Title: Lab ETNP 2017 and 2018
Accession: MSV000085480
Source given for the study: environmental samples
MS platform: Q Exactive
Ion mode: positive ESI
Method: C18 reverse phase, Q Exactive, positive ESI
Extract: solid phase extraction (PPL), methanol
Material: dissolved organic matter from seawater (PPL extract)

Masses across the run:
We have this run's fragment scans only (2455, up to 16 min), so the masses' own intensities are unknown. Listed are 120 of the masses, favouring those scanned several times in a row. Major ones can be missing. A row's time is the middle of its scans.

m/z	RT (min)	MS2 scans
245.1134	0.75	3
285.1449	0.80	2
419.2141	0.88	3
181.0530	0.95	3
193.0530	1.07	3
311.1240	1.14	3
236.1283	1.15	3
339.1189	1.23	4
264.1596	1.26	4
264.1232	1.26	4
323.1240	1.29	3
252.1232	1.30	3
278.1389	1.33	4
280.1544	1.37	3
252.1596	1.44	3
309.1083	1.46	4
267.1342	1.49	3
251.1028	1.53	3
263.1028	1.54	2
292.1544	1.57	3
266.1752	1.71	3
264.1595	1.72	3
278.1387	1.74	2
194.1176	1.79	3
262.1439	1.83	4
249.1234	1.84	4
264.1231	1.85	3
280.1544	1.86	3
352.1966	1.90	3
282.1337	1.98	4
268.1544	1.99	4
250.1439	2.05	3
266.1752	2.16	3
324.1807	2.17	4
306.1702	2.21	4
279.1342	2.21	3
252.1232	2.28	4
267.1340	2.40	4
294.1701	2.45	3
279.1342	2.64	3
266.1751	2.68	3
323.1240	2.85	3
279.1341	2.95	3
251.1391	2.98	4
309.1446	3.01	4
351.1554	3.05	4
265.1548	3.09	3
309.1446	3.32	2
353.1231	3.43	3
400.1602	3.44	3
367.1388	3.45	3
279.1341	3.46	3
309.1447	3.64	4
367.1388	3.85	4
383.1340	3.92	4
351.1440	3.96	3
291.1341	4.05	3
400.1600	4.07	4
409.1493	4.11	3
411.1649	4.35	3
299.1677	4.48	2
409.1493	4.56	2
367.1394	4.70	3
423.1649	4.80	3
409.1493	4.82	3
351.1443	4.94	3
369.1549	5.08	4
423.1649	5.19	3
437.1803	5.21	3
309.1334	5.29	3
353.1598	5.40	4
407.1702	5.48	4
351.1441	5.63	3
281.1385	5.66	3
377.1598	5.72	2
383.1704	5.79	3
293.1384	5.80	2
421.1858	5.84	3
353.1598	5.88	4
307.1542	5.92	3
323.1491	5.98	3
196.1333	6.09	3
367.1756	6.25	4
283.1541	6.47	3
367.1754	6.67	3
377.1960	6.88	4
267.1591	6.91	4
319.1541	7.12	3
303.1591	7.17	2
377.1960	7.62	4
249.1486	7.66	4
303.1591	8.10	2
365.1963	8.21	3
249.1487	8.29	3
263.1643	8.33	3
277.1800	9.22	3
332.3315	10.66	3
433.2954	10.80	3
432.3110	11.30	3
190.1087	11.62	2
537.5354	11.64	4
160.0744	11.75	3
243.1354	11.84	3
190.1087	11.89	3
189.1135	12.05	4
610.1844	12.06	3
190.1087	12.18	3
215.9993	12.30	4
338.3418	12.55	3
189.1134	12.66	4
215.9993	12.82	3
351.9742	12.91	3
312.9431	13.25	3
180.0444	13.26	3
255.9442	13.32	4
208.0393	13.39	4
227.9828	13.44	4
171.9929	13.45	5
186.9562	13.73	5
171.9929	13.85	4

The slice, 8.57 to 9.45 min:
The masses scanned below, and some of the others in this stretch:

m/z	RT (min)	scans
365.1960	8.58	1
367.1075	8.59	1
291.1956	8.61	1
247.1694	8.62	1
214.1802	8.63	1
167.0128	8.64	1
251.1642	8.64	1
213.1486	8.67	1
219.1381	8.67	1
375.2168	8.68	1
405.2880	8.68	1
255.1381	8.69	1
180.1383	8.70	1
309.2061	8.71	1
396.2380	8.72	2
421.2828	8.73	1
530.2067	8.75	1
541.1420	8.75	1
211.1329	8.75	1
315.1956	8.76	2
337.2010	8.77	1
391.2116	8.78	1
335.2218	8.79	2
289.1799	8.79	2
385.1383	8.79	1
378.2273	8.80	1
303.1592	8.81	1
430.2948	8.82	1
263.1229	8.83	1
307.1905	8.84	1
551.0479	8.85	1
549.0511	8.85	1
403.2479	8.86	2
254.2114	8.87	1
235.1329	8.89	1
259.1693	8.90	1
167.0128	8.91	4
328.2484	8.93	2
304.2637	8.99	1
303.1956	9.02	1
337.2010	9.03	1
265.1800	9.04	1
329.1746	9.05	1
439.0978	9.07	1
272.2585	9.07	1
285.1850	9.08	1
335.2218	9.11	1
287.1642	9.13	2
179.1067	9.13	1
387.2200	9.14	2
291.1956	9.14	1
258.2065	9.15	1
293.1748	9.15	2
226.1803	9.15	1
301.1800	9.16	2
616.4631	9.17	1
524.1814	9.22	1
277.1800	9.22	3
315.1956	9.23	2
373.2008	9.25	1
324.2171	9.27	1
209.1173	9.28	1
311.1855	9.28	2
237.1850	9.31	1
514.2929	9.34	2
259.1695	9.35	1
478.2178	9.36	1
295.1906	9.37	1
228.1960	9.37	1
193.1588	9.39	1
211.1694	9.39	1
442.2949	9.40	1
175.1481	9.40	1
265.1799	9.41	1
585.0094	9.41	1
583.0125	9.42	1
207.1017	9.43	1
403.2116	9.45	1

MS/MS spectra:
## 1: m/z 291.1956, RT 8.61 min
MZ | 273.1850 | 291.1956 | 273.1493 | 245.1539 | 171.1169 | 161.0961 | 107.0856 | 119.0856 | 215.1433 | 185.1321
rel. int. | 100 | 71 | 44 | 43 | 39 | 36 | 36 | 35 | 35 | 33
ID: The ion is C18H27O3+.
Peak formulas, by exact mass: 291.1956 precursor; 273.1850 C18H25O2+ loss of H2O; 245.1539 C16H21O2+ loss of C2H6O; 215.1433 C15H19O+ loss of C3H8O2; 185.1321 C14H17+ loss of C4H10O3; 171.1169 C13H15+ loss of C5H12O3; 161.0961 C11H13O+ loss of C7H14O2; 119.0856 C9H11+ loss of C9H16O3; 107.0856 C8H11+ loss of C10H16O3

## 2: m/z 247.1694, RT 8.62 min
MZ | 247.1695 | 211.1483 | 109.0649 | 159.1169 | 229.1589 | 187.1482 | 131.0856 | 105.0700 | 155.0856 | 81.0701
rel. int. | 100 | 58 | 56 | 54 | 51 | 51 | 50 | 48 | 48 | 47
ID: The ion is C16H23O2+.
Peak formulas, by exact mass: 247.1695 precursor; 229.1589 C16H21O+ loss of H2O; 211.1483 C16H19+ loss of 2 H2O; 187.1482 C14H19+ loss of C2H4O2; 131.0856 C10H11+ loss of C6H12O2; 109.0649 C7H9O+ loss of C9H14O; 105.0700 C8H9+ loss of C8H14O2; 81.0701 C6H9+ loss of C10H14O2

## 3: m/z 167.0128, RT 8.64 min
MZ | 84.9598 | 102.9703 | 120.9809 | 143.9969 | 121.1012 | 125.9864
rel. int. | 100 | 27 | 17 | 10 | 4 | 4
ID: Reads as inorganic or metal-containing ion.

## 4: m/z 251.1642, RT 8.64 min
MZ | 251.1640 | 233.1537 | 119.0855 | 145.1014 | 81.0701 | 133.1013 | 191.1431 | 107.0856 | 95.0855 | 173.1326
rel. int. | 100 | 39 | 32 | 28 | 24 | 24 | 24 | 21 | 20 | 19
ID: Likely formula C15H22O3 ([M+H]+, ion C15H23O3+).
Peak formulas, by exact mass: 251.1640 precursor; 233.1537 C15H21O2+ loss of H2O; 191.1431 C13H19O+ loss of C2H4O2; 173.1326 C13H17+ loss of C2H6O3; 119.0855 C9H11+ loss of C6H12O3; 107.0856 C8H11+ loss of C7H12O3; 95.0855 C7H11+ loss of C8H12O3; 81.0701 C6H9+ loss of C9H14O3

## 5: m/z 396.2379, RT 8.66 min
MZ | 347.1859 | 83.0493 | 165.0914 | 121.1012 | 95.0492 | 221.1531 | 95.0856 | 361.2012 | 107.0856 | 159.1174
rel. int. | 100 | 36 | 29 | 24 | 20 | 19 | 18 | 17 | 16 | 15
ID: Likely formula C21H30O6 ([M+NH4]+, ion C21H34NO6+).
Peak formulas, by exact mass: 361.2012 C21H29O5+ loss of H2O + NH3; 347.1859 C20H27O5+; 221.1531 C14H21O2+ loss of C7H13NO4; 165.0914 C10H13O2+; 107.0856 C8H11+; 95.0856 C7H11+; 95.0492 C6H7O+; 83.0493 C5H7O+

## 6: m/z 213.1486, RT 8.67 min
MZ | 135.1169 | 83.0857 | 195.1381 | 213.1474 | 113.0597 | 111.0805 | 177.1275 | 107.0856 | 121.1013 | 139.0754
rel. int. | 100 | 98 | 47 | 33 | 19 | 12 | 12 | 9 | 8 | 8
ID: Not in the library, but it fragments like 2-((1S)-1-Hydroxypentyl)-4-methoxy-2,3-dihydropyran-6-one (CCCCC(O)C1CC(OC)=CC(=O)O1) offset by -1.9793 = +CH2 -O. (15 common, 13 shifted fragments) Likely C12H20O3, observed as [M+H]+. Treat the relationship as a lead only.
Peak formulas, by exact mass: 213.1474 precursor; 195.1381 C12H19O2+ loss of H2O; 177.1275 C12H17O+ loss of 2 H2O; 139.0754 C8H11O2+ loss of C4H10O; 135.1169 C10H15+ loss of C2H6O3; 113.0597 C6H9O2+ loss of C6H12O; 111.0805 C7H11O+ loss of C5H10O2; 107.0856 C8H11+ loss of C4H10O3; 83.0857 C6H11+ loss of C6H10O3

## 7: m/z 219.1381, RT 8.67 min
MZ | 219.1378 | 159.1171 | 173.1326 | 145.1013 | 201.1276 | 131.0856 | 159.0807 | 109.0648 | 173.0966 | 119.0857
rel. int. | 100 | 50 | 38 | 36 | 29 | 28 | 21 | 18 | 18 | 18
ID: The ion is C14H19O2+.
Peak formulas, by exact mass: 219.1378 precursor; 201.1276 C14H17O+ loss of H2O; 173.1326 C13H17+ loss of CH2O2; 173.0966 C12H13O+ loss of C2H6O; 159.0807 C11H11O+ loss of C3H8O; 131.0856 C10H11+ loss of C4H8O2; 119.0857 C9H11+ loss of C5H8O2; 109.0648 C7H9O+ loss of C7H10O

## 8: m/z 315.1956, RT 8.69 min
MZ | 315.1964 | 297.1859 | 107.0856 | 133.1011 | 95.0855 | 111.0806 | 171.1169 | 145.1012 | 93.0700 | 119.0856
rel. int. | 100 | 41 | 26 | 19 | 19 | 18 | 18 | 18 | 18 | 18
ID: The ion is C20H27O3+.
Peak formulas, by exact mass: 315.1964 precursor; 297.1859 C20H25O2+ loss of H2O; 171.1169 C13H15+ loss of C7H12O3; 119.0856 C9H11+ loss of C11H16O3; 111.0806 C7H11O+; 107.0856 C8H11+; 95.0855 C7H11+; 93.0700 C7H9+

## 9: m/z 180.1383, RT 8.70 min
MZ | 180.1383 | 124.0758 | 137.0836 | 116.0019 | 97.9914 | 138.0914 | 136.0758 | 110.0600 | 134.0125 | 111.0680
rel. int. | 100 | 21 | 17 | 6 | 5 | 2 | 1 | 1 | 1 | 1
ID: The ion is C11H18NO+.
Peak formulas, by exact mass: 180.1383 precursor; 138.0914 C8H12NO+ loss of C3H6; 137.0836 C8H11NO+•; 136.0758 C8H10NO+ loss of C3H8; 124.0758 C7H10NO+ loss of C4H8; 110.0600 C6H8NO+ loss of C5H10

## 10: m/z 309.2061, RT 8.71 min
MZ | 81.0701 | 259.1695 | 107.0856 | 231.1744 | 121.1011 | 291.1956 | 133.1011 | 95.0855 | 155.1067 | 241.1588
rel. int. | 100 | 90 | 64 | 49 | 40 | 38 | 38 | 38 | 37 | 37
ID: The ion is C18H29O4+.
Peak formulas, by exact mass: 291.1956 C18H27O3+ loss of H2O; 259.1695 C17H23O2+; 241.1588 C17H21O+; 231.1744 C16H23O+ loss of C2H6O3; 155.1067 C9H15O2+ loss of C9H14O2; 107.0856 C8H11+; 95.0855 C7H11+; 81.0701 C6H9+

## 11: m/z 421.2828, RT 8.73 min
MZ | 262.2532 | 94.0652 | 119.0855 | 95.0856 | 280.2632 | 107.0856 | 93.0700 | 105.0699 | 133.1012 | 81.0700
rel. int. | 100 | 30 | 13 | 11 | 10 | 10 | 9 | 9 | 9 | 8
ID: Likely formula C20H41N2O5P ([M+H]+, ion C20H42N2O5P+). Likely class: Organic phosphoric acids and derivatives.
Ranked candidates for C20H41N2O5P [M+H]+: 16% CCCCCCCCCC=CCCC=CC(O)C(N)COP(=O)(O)OCCN (in silico); 84% other
Peak formulas, by exact mass: 280.2632 C18H34NO+ loss of C2H8NO4P; 262.2532 C18H32N+; 119.0855 C9H11+; 107.0856 C8H11+; 105.0699 C8H9+; 95.0856 C7H11+; 94.0652 C6H8N+; 93.0700 C7H9+; 81.0700 C6H9+

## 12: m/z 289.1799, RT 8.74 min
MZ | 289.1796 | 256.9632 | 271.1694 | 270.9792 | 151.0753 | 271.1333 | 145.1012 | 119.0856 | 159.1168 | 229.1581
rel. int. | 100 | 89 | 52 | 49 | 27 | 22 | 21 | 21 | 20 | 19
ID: The ion is C18H25O3+.
Peak formulas, by exact mass: 289.1796 precursor; 271.1694 C18H23O2+ loss of H2O; 229.1581 C16H21O+ loss of C2H4O2; 151.0753 C9H11O2+ loss of C9H14O; 119.0856 C9H11+ loss of C9H14O3

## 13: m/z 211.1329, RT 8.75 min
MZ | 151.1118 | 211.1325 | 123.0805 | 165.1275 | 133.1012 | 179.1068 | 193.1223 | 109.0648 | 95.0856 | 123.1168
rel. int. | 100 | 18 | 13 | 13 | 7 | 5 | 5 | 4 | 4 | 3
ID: Likely formula C12H18O3 ([M+H]+, ion C12H19O3+).
Ranked candidates for C12H18O3 [M+H]+: 18% Jasmonic acid, CCC=CCC1C(=O)CCC1CC(=O)O; 9% CCCc1oc(CCC(=O)O)c(C)c1C (in silico); 73% other
Peak formulas, by exact mass: 211.1325 precursor; 193.1223 C12H17O2+ loss of H2O; 179.1068 C11H15O2+ loss of CH4O; 165.1275 C11H17O+ loss of CH2O2; 151.1118 C10H15O+ loss of C2H4O2; 123.0805 C8H11O+ loss of C4H8O2; 109.0648 C7H9O+ loss of C5H10O2

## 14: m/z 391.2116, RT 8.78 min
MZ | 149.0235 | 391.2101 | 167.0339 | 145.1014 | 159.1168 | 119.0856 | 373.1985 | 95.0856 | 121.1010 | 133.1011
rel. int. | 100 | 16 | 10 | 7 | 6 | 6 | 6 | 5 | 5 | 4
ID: The ion is C22H31O6+.
Peak formulas, by exact mass: 391.2101 precursor; 167.0339 C8H7O4+; 149.0235 C8H5O3+; 119.0856 C9H11+; 95.0856 C7H11+

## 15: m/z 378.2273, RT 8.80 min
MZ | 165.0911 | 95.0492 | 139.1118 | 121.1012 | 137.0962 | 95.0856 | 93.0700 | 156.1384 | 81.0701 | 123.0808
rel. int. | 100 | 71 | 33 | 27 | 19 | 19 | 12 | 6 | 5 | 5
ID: The ion is C21H32NO5+.
Peak formulas, by exact mass: 165.0911 C10H13O2+; 156.1384 C9H18NO+; 139.1118 C9H15O+; 137.0962 C9H13O+; 123.0808 C8H11O+; 95.0856 C7H11+; 95.0492 C6H7O+; 93.0700 C7H9+; 81.0701 C6H9+

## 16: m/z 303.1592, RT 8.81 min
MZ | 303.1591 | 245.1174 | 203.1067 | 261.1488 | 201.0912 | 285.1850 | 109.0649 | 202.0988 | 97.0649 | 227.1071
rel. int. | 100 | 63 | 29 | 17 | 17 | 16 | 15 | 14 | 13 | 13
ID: The ion is C18H23O4+.
Peak formulas, by exact mass: 303.1591 precursor; 261.1488 C16H21O3+ loss of C2H2O; 245.1174 C15H17O3+ loss of C3H6O; 227.1071 C15H15O2+ loss of C3H8O2; 203.1067 C13H15O2+ loss of C5H8O2; 202.0988 C13H14O2+•; 201.0912 C13H13O2+ loss of C5H10O2; 109.0649 C7H9O+ loss of C11H14O3; 97.0649 C6H9O+

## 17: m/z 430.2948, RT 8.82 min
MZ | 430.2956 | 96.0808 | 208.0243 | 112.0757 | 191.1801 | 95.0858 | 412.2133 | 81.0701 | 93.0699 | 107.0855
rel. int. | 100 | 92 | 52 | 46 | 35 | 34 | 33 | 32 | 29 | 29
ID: The ion is C26H40NO4+.
Peak formulas, by exact mass: 430.2956 precursor; 191.1801 C14H23+; 112.0757 C6H10NO+; 107.0855 C8H11+; 96.0808 C6H10N+; 95.0858 C7H11+; 93.0699 C7H9+; 81.0701 C6H9+

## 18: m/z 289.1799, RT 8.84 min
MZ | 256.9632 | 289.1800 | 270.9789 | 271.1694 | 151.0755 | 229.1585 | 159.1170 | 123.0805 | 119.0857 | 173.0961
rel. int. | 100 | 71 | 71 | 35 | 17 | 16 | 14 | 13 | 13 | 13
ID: The ion is C18H25O3+.
Peak formulas, by exact mass: 289.1800 precursor; 271.1694 C18H23O2+ loss of H2O; 229.1585 C16H21O+ loss of C2H4O2; 173.0961 C12H13O+ loss of C6H12O2; 151.0755 C9H11O2+ loss of C9H14O; 123.0805 C8H11O+ loss of C10H14O2; 119.0857 C9H11+ loss of C9H14O3

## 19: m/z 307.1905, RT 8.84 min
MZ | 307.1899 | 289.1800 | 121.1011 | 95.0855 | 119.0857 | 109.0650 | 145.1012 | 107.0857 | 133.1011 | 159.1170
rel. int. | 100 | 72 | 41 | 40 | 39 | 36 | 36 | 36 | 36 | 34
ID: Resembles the [M+H]+ spectrum of parthenolide (C=C1C(=O)OC2C1CCC(C)=CCCC1(C)OC21, m/z 249.1485); the precursor differs by +C3H6O. (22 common, 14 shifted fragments) Likely C18H26O4, observed as [M+H]+. The formula is firmer than the structure.
Peak formulas, by exact mass: 307.1899 precursor; 289.1800 C18H25O3+ loss of H2O; 119.0857 C9H11+ loss of C9H16O4; 109.0650 C7H9O+ loss of C11H18O3; 107.0857 C8H11+; 95.0855 C7H11+

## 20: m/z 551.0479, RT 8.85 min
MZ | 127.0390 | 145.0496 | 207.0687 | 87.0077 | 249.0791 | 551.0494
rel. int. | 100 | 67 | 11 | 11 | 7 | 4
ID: Ranked ion formulas (unconfirmed): C21H20NaO14S+ 0.27. By mass alone: 145.0496 C6H9O4+, 127.0390 C6H7O3+, 87.0077 C3H3O3+.

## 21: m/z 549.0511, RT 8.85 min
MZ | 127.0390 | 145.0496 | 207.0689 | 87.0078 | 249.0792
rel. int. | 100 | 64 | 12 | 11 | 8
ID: Ranked ion formulas (unconfirmed): C15H23N2O16P2+ 0.21. By mass alone: 145.0496 C6H9O4+, 127.0390 C6H7O3+, 87.0078 C3H3O3+.

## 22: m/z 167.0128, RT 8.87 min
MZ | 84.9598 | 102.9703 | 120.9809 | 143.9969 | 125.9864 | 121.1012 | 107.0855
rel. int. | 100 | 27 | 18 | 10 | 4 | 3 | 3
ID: Reads as inorganic or metal-containing ion.

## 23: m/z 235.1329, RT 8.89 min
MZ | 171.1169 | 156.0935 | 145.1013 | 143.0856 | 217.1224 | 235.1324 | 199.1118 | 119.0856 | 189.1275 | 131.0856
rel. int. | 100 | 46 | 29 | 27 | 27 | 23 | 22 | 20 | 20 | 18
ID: Level 3: related to the [M+H]+ ion of Damsin, C=C1C(=O)OC2C1CCC(C)C1CCC(=O)C12C, with -CH2 (-14.0157 Da). 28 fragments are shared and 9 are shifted. Formula C14H18O3, [M+H]+. Most simply one CH2 fewer (demethylated form or lower homolog), position undetermined. Treat the relationship as a lead only.
Peak formulas, by exact mass: 235.1324 precursor; 217.1224 C14H17O2+ loss of H2O; 199.1118 C14H15O+ loss of 2 H2O; 189.1275 C13H17O+ loss of CH2O2; 171.1169 C13H15+ loss of CH2O2 + H2O; 143.0856 C11H11+ loss of C3H8O3; 131.0856 C10H11+ loss of C4H8O3; 119.0856 C9H11+ loss of C5H8O3

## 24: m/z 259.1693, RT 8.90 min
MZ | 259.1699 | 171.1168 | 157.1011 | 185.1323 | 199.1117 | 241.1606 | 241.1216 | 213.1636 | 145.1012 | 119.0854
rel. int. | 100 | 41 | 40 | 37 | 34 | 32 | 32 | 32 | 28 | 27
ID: The ion is C17H23O2+.
Peak formulas, by exact mass: 259.1699 precursor; 213.1636 C16H21+ loss of CH2O2; 199.1117 C14H15O+ loss of C3H8O; 185.1323 C14H17+ loss of C3H6O2; 171.1168 C13H15+ loss of C4H8O2; 157.1011 C12H13+ loss of C5H10O2; 119.0854 C9H11+ loss of C8H12O2

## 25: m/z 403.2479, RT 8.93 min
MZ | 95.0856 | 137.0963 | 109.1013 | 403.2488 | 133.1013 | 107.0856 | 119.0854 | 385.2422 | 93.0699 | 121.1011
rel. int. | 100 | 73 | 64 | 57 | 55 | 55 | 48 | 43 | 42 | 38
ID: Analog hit: 5-[2-(furan-3-yl)ethyl]-8-hydroxy-5,6,8a-trimethyl-3,4,4a,6,7,8-hexahydronaphthalene-1-carboxylic acid | CC1CC(O)C2(C)C(C(=O)O)=CCCC2C1(C)CCc1ccoc1 | [M+H]+ | delta +70.0419 | +C4H6O. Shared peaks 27, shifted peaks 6. So [M+H]+ of C24H34O5. The link is tentative.
Peak formulas, by exact mass: 403.2488 precursor; 137.0963 C9H13O+; 119.0854 C9H11+; 109.1013 C8H13+; 107.0856 C8H11+; 95.0856 C7H11+; 93.0699 C7H9+

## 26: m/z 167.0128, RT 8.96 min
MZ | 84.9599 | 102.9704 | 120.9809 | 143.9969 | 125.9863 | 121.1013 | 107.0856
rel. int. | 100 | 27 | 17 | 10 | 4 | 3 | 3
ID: Reads as inorganic or metal-containing ion.

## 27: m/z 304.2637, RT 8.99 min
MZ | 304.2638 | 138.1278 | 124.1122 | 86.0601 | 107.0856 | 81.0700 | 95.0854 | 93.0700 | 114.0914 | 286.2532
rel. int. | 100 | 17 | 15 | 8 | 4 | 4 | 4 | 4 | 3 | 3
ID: Likely formula C20H33NO ([M+H]+, ion C20H34NO+).
Peak formulas, by exact mass: 304.2638 precursor; 286.2532 C20H32N+ loss of H2O; 138.1278 C9H16N+ loss of C11H18O; 124.1122 C8H14N+ loss of C12H20O; 114.0914 C6H12NO+ loss of C14H22; 107.0856 C8H11+ loss of C12H23NO; 95.0854 C7H11+; 93.0700 C7H9+; 86.0601 C4H8NO+; 81.0700 C6H9+

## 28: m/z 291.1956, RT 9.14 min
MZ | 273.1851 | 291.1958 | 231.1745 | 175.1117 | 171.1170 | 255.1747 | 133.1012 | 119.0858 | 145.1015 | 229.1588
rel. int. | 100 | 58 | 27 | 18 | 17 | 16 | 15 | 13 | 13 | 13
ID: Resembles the [M+H]+ spectrum of parthenolide (C=C1C(=O)OC2C1CCC(C)=CCCC1(C)OC21, m/z 249.1485); the precursor differs by +C3H6. 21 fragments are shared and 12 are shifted. Formula C18H26O3, [M+H]+. Treat the relationship as a lead only.
Peak formulas, by exact mass: 291.1958 precursor; 273.1851 C18H25O2+ loss of H2O; 255.1747 C18H23O+ loss of 2 H2O; 231.1745 C16H23O+ loss of C2H4O2; 175.1117 C12H15O+ loss of C6H12O2; 171.1170 C13H15+ loss of C5H12O3; 119.0858 C9H11+ loss of C9H16O3

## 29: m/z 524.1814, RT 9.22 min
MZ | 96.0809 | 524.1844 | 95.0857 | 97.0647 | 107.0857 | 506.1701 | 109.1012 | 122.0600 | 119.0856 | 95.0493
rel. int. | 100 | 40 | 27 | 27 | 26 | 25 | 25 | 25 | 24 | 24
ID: Ranked ion formulas (unconfirmed): C30H26N3O6+ 0.54. If right, neutral C30H25N3O6, [M+H]+. Under C30H26N3O6+: fragments: 506.1701 C30H24N3O5+, 122.0600 C7H8NO+, 119.0856 C9H11+, 109.1012 C8H13+, 107.0857 C8H11+, 97.0647 C6H9O+, 96.0809 C6H10N+, 95.0857 C7H11+, 95.0493 C6H7O+. Neutral losses: H2O to 506.1701.

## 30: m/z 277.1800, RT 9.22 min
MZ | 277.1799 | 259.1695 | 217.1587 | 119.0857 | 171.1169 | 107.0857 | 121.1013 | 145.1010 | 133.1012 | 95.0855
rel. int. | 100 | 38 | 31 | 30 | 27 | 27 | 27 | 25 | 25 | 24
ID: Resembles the [M+H-H2O]+ spectrum of Walleminone (C=C1CC(O)C(O)C(C)C(=O)CC2C1CC2(C)C, m/z 235.1693); the precursor differs by +C2H2O. (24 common, 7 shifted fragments) Ion formula C17H25O3+. The formula is firmer than the structure.
Peak formulas, by exact mass: 277.1799 precursor; 259.1695 C17H23O2+ loss of H2O; 217.1587 C15H21O+ loss of C2H4O2; 171.1169 C13H15+ loss of C4H10O3; 119.0857 C9H11+ loss of C8H14O3; 107.0857 C8H11+ loss of C9H14O3; 95.0855 C7H11+ loss of C10H14O3

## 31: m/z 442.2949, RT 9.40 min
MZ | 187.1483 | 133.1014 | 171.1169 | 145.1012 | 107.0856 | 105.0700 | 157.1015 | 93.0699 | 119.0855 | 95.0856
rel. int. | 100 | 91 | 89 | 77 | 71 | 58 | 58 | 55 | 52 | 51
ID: The ion is C27H40NO4+.
Peak formulas, by exact mass: 187.1483 C14H19+; 171.1169 C13H15+; 157.1015 C12H13+; 119.0855 C9H11+; 107.0856 C8H11+; 105.0700 C8H9+; 95.0856 C7H11+; 93.0699 C7H9+

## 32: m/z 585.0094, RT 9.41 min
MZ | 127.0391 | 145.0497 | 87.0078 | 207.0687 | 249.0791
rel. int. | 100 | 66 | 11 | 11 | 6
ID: By mass alone: 145.0497 C6H9O4+, 127.0391 C6H7O3+, 87.0078 C3H3O3+.

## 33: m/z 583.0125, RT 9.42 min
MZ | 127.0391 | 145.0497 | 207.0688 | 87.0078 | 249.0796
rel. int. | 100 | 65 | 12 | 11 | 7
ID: By mass alone: 145.0497 C6H9O4+, 127.0391 C6H7O3+, 87.0078 C3H3O3+.

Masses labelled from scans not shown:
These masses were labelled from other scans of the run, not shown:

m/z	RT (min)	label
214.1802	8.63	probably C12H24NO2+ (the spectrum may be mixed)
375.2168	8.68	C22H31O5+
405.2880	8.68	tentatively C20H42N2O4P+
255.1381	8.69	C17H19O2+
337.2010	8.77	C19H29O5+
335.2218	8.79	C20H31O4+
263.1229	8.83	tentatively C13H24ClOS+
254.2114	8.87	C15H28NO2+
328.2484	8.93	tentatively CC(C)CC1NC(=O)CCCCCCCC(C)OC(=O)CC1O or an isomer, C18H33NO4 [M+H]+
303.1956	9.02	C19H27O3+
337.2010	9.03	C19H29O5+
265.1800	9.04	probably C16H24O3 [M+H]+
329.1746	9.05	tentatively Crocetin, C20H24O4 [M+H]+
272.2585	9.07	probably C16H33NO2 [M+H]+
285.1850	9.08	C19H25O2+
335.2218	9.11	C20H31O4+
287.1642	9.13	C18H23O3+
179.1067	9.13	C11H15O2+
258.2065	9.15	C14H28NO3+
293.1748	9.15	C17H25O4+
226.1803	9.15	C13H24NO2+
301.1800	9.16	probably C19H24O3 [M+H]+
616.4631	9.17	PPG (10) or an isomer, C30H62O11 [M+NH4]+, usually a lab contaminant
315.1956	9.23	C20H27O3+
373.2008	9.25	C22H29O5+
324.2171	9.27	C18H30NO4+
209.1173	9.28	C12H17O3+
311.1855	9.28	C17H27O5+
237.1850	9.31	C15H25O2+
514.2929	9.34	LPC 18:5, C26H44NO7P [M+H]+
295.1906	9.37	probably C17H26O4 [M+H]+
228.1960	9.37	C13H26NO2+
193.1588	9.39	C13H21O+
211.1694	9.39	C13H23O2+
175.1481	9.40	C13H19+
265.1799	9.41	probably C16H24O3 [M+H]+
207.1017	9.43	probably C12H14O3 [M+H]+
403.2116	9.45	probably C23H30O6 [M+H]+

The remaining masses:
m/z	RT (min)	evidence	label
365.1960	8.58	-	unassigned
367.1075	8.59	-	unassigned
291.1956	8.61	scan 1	C18H27O3+
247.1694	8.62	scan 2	C16H23O2+
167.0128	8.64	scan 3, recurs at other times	probably an inorganic or metal-containing ion (perhaps background, or a peak's tail)
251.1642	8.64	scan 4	probably C15H22O3 [M+H]+
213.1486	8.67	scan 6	probably C12H20O3 [M+H]+
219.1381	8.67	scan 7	C14H19O2+
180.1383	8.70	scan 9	C11H18NO+
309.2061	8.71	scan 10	C18H29O4+
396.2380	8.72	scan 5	probably C21H30O6 [M+NH4]+
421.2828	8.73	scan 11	probably C20H41N2O5P [M+H]+
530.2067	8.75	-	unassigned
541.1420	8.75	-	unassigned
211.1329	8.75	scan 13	probably C12H18O3 [M+H]+
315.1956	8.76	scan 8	C20H27O3+
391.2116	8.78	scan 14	C22H31O6+
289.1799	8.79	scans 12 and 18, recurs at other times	C18H25O3+ (perhaps background, or a peak's tail)
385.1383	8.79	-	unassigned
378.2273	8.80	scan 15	C21H32NO5+
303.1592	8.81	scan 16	C18H23O4+
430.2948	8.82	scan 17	C26H40NO4+
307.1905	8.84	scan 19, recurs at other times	probably C18H26O4 [M+H]+ (perhaps background, or a peak's tail)
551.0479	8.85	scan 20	unassigned
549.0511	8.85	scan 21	unassigned
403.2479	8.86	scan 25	probably C24H34O5 [M+H]+
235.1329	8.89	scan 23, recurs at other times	probably C14H18O3 [M+H]+ (perhaps background, or a peak's tail)
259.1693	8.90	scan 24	C17H23O2+
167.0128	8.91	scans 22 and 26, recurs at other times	probably an inorganic or metal-containing ion (perhaps background, or a peak's tail)
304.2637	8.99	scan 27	probably C20H33NO [M+H]+
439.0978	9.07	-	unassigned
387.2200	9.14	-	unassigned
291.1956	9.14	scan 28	probably C18H26O3 [M+H]+
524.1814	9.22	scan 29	unassigned
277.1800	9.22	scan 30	C17H25O3+
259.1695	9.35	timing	probably [M+H-2H2O]+ of the molecule that gives 295.1906 (C17H26O4)
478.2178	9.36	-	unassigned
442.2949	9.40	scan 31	C27H40NO4+
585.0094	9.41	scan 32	unassigned
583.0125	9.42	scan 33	unassigned

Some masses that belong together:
- At 9.37 min, 2 masses probably come from one molecule, C17H26O4: 295.1906 [M+H]+ and 259.1695 [M+H-2H2O]+.